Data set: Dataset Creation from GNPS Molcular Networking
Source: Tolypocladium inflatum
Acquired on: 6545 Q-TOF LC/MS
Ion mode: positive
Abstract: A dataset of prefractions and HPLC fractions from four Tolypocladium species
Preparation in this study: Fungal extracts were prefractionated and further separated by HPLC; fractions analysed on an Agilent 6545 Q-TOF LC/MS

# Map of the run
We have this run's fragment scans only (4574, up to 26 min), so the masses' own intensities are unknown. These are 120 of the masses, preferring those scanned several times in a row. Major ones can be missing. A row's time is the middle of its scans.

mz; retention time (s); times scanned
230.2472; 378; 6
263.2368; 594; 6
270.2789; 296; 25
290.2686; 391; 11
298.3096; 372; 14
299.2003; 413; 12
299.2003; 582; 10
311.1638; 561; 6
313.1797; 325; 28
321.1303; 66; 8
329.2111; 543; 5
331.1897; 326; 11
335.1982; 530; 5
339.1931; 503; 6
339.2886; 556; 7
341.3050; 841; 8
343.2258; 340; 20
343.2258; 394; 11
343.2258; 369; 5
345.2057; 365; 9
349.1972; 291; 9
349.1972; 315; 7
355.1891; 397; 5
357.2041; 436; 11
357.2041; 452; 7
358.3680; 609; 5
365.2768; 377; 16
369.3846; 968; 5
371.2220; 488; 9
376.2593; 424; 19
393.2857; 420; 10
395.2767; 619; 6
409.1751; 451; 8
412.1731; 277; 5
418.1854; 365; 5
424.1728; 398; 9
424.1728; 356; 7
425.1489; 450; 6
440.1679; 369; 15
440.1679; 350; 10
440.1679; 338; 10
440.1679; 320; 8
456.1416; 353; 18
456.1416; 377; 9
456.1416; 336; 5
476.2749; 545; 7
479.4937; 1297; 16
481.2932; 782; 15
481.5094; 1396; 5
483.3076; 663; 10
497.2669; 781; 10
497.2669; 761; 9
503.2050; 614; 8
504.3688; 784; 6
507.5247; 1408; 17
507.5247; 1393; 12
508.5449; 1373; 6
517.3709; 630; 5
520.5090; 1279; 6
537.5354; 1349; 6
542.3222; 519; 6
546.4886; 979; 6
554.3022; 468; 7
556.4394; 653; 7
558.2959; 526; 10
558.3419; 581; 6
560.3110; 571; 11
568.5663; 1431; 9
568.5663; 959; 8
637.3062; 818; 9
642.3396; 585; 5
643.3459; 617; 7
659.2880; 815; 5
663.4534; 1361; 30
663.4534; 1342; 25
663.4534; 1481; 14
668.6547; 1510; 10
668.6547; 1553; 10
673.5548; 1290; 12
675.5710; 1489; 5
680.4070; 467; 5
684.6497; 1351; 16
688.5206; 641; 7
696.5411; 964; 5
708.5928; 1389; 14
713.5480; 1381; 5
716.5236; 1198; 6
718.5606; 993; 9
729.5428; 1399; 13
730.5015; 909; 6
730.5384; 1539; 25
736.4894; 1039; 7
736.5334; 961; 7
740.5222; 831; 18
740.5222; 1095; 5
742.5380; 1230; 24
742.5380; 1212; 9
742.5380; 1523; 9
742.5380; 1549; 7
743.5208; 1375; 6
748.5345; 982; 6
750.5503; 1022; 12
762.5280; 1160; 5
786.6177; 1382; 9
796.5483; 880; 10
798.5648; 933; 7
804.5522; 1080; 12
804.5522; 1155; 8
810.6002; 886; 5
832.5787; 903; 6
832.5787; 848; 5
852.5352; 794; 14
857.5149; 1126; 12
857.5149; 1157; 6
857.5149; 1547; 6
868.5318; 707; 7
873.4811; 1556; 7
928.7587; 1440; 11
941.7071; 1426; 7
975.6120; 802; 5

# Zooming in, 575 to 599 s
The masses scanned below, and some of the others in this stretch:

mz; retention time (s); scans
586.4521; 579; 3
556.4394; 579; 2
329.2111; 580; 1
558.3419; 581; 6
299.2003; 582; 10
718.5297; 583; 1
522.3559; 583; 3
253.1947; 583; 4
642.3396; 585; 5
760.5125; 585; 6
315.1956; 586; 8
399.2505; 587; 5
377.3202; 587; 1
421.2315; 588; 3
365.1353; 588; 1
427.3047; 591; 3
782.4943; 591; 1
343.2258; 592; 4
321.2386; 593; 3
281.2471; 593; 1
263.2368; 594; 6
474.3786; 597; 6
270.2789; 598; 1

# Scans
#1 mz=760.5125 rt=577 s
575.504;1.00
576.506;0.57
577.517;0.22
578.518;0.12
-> Level 3: PS 34:2 | C40H74NO10P | [M+H]+.
Peak formulas, by exact mass: m/z 575.504 C37H67O4+ (loss of C3H8NO6P)

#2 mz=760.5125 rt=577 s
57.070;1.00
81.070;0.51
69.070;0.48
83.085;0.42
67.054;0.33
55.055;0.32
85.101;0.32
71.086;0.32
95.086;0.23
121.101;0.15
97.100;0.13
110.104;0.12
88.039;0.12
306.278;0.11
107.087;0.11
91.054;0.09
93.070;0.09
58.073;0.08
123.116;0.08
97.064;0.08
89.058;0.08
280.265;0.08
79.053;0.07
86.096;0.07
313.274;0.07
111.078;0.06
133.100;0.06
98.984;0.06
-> Likely the lipid PS 34:2 (C40H74NO10P, [M+H]+). Confidence 0.83.
Peak formulas, by exact mass: m/z 55.055 C4H7+ | m/z 57.070 C4H9+ | m/z 67.054 C5H7+ | m/z 69.070 C5H9+ | m/z 71.086 C5H11+ | m/z 81.070 C6H9+ | m/z 83.085 C6H11+ | m/z 85.101 C6H13+ | m/z 86.096 C5H12N+ | m/z 88.039 C3H6NO2+ | m/z 91.054 C7H7+ | m/z 93.070 C7H9+ | m/z 95.086 C7H11+ | m/z 97.064 C6H9O+ | m/z 97.100 C7H13+ | m/z 98.984 H4O4P+ | m/z 107.087 C8H11+ | m/z 121.101 C9H13+ | m/z 133.100 C10H13+ | m/z 306.278 C20H36NO+ | m/z 313.274 C19H37O3+

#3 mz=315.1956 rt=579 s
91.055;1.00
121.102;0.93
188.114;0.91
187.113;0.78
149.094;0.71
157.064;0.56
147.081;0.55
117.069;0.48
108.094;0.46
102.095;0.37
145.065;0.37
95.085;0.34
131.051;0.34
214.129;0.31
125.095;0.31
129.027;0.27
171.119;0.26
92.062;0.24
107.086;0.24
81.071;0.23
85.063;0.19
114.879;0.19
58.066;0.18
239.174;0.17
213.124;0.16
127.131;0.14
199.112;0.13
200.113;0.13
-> Ion C20H27O3+, likely [M+H]+ of C20H26O3; structure open. Confidence 0.86.
Peak formulas, by exact mass: m/z 91.055 C7H7+ | m/z 92.062 C7H8+• | m/z 95.085 C7H11+ | m/z 107.086 C8H11+ | m/z 117.069 C9H9+ (loss of C11H18O3) | m/z 121.102 C9H13+ (loss of C11H14O3) | m/z 145.065 C10H9O+ (loss of C10H18O2) | m/z 147.081 C10H11O+ (loss of C10H16O2) | m/z 157.064 C11H9O+ (loss of C9H18O2) | m/z 187.113 C13H15O+ (loss of C7H12O2) | m/z 199.112 C14H15O+ (loss of C6H12O2)
Ranked candidates for C20H26O3 [M+H]+: CC(C)c1ccc2c(c1)C(=O)CC1C(C)(C(=O)O)CCCC21C 31% | none of these 69%

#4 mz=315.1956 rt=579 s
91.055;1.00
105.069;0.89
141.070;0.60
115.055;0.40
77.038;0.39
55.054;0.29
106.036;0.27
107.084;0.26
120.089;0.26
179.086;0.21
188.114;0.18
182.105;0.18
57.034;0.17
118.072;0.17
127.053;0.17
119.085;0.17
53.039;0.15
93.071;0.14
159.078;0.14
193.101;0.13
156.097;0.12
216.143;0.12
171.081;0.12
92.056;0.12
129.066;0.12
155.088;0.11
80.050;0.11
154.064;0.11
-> Ion formula C20H27O3+; adduct and structure open. Confidence 0.98.
Peak formulas, by exact mass: m/z 53.039 C4H5+ | m/z 55.054 C4H7+ | m/z 57.034 C3H5O+ | m/z 77.038 C6H5+ | m/z 91.055 C7H7+ | m/z 105.069 C8H9+ | m/z 115.055 C9H7+ | m/z 119.085 C9H11+ (loss of C11H16O3) | m/z 141.070 C11H9+ (loss of C9H18O3) | m/z 171.081 C12H11O+ (loss of C8H16O2)

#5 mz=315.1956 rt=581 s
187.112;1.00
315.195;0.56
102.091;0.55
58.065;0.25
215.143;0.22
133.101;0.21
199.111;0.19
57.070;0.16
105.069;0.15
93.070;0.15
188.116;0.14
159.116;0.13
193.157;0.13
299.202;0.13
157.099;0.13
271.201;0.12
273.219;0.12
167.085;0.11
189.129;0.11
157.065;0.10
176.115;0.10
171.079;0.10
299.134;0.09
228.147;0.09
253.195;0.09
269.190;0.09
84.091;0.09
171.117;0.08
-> Tentatively CC(C)c1ccc2c(c1)C(=O)CC1C(C)(C(=O)O)CCCC21C or a related isomer (C20H26O3, [M+H]+).

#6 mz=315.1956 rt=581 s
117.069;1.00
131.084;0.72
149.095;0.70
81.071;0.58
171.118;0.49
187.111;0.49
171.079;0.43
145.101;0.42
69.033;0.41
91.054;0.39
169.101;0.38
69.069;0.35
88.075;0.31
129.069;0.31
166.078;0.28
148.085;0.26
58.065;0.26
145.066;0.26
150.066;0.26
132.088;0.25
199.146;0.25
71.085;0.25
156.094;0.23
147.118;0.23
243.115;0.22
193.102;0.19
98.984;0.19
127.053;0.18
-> Ion C20H27O3+, likely [M+H]+ of C20H26O3; structure open.

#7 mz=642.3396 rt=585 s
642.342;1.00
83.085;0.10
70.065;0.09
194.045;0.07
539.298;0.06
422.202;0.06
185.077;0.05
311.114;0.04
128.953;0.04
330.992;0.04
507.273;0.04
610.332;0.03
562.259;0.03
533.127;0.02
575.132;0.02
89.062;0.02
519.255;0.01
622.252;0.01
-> Ion formula probably C37H49NNaO7+. Another ion of the same compound would help confirm this.

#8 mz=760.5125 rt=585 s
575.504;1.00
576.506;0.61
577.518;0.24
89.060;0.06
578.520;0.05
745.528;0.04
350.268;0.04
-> Fragments are those of a phosphatidylserine. Mass fits PS 34:2, C40H74NO10P, as [M+H]+.
Peak formulas, by exact mass: m/z 350.268 C21H36NO3+ | m/z 575.504 C37H67O4+ (loss of C3H8NO6P) | m/z 577.518 C37H69O4+ (loss of C3H6NO6P)

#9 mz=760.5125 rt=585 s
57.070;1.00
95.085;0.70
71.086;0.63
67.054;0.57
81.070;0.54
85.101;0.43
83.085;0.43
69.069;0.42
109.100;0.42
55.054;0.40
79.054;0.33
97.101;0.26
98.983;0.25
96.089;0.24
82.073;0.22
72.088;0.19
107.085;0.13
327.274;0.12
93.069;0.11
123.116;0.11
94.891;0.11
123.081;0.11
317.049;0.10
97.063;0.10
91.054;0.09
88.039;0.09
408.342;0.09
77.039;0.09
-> Ion formula C40H75NO10P+; adduct and structure open. Confidence 0.96.
Peak formulas, by exact mass: m/z 55.054 C4H7+ | m/z 57.070 C4H9+ | m/z 67.054 C5H7+ | m/z 69.069 C5H9+ | m/z 71.086 C5H11+ | m/z 77.039 C6H5+ | m/z 79.054 C6H7+ | m/z 81.070 C6H9+ | m/z 83.085 C6H11+ | m/z 85.101 C6H13+ | m/z 88.039 C3H6NO2+ | m/z 91.054 C7H7+ | m/z 93.069 C7H9+ | m/z 95.085 C7H11+ | m/z 97.101 C7H13+ | m/z 107.085 C8H11+ | m/z 123.081 C8H11O+

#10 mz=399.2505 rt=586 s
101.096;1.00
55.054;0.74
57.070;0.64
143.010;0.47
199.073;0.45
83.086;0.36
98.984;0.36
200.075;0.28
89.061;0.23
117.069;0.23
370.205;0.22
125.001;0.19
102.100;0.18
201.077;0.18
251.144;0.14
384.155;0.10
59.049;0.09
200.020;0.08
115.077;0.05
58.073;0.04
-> Best structure, with high confidence: Tri(butoxyethyl)phosphate, CCCCOCCOP(=O)(OCCOCCCC)OCCOCCCC (C18H39O7P, [M+H]+). Confidence 0.92. Class: Organic phosphoric acids and derivatives.
Peak formulas, by exact mass: m/z 55.054 C4H7+ | m/z 57.070 C4H9+ from *CCCC | m/z 59.049 C3H7O+ | m/z 83.086 C6H11+ | m/z 98.984 H4O4P+ | m/z 101.096 C6H13O+ from *CCOCCCC | m/z 117.069 C9H9+ | m/z 125.001 C2H6O4P+ | m/z 143.010 C2H8O5P+ | m/z 199.073 C6H16O5P+
Ranked candidates for C18H39O7P [M+H]+: Tri(butoxyethyl)phosphate, CCCCOCCOP(=O)(OCCOCCCC)OCCOCCCC 92% | none of these 8%

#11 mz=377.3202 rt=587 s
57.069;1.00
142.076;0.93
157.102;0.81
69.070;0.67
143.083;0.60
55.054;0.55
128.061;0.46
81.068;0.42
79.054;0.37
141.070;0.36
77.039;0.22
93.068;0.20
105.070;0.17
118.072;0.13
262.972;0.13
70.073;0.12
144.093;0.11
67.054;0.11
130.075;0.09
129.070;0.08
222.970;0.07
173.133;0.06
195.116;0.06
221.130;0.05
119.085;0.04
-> Ion formula C28H41+; adduct and structure open. A better scan would help confirm this.

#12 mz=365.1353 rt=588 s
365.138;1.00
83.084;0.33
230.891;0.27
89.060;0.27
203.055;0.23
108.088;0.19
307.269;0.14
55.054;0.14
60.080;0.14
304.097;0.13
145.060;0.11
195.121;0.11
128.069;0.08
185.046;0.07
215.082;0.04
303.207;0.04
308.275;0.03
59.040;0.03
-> Ion formula probably C20H22NaO5+. A better scan would help confirm this.

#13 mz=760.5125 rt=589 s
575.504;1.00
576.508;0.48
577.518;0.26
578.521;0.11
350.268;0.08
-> Fragments are those of a phosphatidylserine. Mass fits PS 34:2, C40H74NO10P, as [M+H]+.
Peak formulas, by exact mass: m/z 575.504 C37H67O4+ (loss of C3H8NO6P)

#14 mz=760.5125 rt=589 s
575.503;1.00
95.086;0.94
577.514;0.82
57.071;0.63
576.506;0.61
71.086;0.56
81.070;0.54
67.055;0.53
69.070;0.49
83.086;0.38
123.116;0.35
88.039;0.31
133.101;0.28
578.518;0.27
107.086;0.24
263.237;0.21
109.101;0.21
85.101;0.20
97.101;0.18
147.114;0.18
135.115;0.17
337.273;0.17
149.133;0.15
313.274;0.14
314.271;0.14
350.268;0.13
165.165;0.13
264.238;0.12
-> phosphatidylserine; PS 34:2; C40H74NO10P; [M+H]+.
Peak formulas, by exact mass: m/z 57.071 C4H9+ | m/z 67.055 C5H7+ | m/z 69.070 C5H9+ | m/z 71.086 C5H11+ | m/z 81.070 C6H9+ | m/z 83.086 C6H11+ | m/z 85.101 C6H13+ | m/z 88.039 C3H6NO2+ | m/z 95.086 C7H11+ | m/z 97.101 C7H13+ | m/z 107.086 C8H11+ | m/z 109.101 C8H13+ | m/z 123.116 C9H15+ | m/z 133.101 C10H13+ | m/z 149.133 C11H17+ | m/z 165.165 C12H21+ | m/z 263.237 C18H31O+ | m/z 313.274 C19H37O3+ | m/z 337.273 C21H37O3+ | m/z 575.503 C37H67O4+ (loss of C3H8NO6P)

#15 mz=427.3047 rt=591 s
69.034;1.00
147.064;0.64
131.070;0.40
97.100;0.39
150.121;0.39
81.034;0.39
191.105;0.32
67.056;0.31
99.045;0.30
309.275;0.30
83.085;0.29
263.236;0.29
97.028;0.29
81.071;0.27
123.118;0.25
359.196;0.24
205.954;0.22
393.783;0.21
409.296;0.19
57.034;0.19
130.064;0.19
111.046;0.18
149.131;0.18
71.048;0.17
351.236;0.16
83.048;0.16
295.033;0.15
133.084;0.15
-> Ion formula probably C24H43O6+. A better scan would help confirm this.

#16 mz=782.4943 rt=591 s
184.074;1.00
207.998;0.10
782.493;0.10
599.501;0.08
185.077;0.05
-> Ion formula C40H74NNaO10P+; adduct and structure open. Another ion of the same compound would help confirm this. Confidence 0.98.
Peak formulas, by exact mass: m/z 207.998 C3H8NNaO6P+ | m/z 599.501 C37H68NaO4+ (loss of C3H6NO6P) | m/z 782.493 precursor

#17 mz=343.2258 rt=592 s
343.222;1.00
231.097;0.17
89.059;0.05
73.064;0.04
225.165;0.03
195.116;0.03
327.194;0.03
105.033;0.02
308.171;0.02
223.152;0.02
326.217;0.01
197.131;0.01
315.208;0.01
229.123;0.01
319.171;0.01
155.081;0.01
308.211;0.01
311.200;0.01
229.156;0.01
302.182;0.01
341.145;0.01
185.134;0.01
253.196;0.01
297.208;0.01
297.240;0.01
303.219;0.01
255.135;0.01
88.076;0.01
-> Low-mass fragments fit 105.033 C7H5O+, 89.059 C4H9O2+.

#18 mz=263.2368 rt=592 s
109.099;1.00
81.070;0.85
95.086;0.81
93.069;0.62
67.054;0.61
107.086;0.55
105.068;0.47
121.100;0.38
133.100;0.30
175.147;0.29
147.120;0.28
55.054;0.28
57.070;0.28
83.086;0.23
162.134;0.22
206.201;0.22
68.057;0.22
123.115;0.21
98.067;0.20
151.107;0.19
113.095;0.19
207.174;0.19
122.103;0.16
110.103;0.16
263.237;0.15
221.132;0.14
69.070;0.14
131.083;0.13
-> Neutral losses: C4H8 to 207.174. Low-mass fragments fit 95.086 C7H11+, 81.070 C6H9+, 69.070 C5H9+, 57.070 C4H9+, 55.054 C4H7+.

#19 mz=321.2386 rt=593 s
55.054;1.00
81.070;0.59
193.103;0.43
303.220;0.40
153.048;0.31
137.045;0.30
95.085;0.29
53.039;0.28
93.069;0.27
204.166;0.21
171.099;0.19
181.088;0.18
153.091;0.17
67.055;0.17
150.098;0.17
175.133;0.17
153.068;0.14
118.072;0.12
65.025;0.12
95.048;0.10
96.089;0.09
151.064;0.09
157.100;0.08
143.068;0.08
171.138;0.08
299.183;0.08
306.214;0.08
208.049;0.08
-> Low-mass fragments fit 171.138 C10H19O2+, 81.070 C6H9+, 67.055 C5H7+, 55.054 C4H7+, 53.039 C4H5+.

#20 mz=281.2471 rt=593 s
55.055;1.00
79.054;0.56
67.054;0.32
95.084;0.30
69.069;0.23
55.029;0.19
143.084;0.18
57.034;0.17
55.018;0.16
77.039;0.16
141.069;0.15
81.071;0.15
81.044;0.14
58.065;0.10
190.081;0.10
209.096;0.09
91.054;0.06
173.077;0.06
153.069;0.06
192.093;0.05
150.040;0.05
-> Ion formula C18H33O2+; adduct and structure open. Confidence 0.94.
Peak formulas, by exact mass: m/z 55.018 C3H3O+ | m/z 55.055 C4H7+ | m/z 57.034 C3H5O+ | m/z 67.054 C5H7+ | m/z 69.069 C5H9+ | m/z 77.039 C6H5+ | m/z 79.054 C6H7+ | m/z 81.071 C6H9+ | m/z 91.054 C7H7+

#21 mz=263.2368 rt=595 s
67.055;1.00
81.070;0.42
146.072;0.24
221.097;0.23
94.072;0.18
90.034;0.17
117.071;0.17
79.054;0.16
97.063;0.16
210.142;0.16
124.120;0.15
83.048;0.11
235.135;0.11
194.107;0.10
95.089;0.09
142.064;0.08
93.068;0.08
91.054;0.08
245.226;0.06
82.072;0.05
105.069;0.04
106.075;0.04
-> Ion C18H31O+, likely [M+H]+ of C18H30O; structure open. Confidence 0.84.
Peak formulas, by exact mass: m/z 67.055 C5H7+ (loss of C13H24O) | m/z 79.054 C6H7+ (loss of C12H24O) | m/z 81.070 C6H9+ (loss of C12H22O) | m/z 83.048 C5H7O+ (loss of C13H24) | m/z 91.054 C7H7+ (loss of C11H24O) | m/z 105.069 C8H9+ (loss of C10H22O) | m/z 117.071 C9H9+ | m/z 245.226 C18H29+ (loss of H2O)

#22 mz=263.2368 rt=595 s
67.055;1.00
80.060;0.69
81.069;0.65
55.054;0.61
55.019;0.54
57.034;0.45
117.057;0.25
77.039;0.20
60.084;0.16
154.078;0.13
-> Ion formula probably C18H31O+. Confidence 0.74.
Peak formulas, by exact mass: m/z 55.019 C3H3O+ | m/z 55.054 C4H7+ | m/z 57.034 C3H5O+ | m/z 67.055 C5H7+ (loss of C13H24O) | m/z 77.039 C6H5+ (loss of C12H26O)

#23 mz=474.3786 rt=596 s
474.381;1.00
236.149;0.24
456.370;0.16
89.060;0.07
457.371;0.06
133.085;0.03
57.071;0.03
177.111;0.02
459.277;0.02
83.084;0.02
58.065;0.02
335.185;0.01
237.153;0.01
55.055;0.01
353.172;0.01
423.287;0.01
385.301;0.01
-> Ion formula probably C26H52NO6+. Confidence 0.63.
Peak formulas, by exact mass: m/z 55.055 C4H7+ | m/z 58.065 C3H8N+ | m/z 236.149 C10H22NO5+ | m/z 456.370 C26H50NO5+ (loss of H2O) | m/z 474.381 precursor

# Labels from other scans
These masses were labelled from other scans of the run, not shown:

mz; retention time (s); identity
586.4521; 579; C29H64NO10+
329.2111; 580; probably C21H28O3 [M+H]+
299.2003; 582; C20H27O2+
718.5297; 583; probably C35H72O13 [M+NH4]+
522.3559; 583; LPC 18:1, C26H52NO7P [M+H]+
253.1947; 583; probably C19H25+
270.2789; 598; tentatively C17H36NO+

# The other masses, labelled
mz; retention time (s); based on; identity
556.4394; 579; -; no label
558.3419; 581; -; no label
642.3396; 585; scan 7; tentatively C37H49NNaO7+
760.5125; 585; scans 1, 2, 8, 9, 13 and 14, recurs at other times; PS 34:2, C40H74NO10P [M+H]+ (perhaps background, or a peak's tail)
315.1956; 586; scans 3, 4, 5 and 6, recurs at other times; tentatively CC(C)c1ccc2c(c1)C(=O)CC1C(C)(C(=O)O)CCCC21C or an isomer, C20H26O3 [M+H]+ (perhaps background, or a peak's tail)
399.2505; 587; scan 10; Tri(butoxyethyl)phosphate, C18H39O7P [M+H]+, usually a lab contaminant
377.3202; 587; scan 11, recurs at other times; probably C28H41+ (perhaps background, or a peak's tail)
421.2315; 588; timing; probably [M+Na]+ of the molecule that gives 399.2505 (Tri(butoxyethyl)phosphate), usually a lab contaminant
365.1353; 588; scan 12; tentatively C20H22NaO5+
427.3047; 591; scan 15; tentatively C24H43O6+
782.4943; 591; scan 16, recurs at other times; probably C40H74NNaO10P+ (perhaps background, or a peak's tail)
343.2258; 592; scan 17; no label
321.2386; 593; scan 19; no label
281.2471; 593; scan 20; C18H33O2+
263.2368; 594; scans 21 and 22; probably C18H30O [M+H]+
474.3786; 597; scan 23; tentatively C26H52NO6+

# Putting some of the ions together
- At 587 s, 2 masses probably come from one molecule, Tri(butoxyethyl)phosphate (C18H39O7P), usually a lab contaminant: 399.2505 [M+H]+ and 421.2315 [M+Na]+.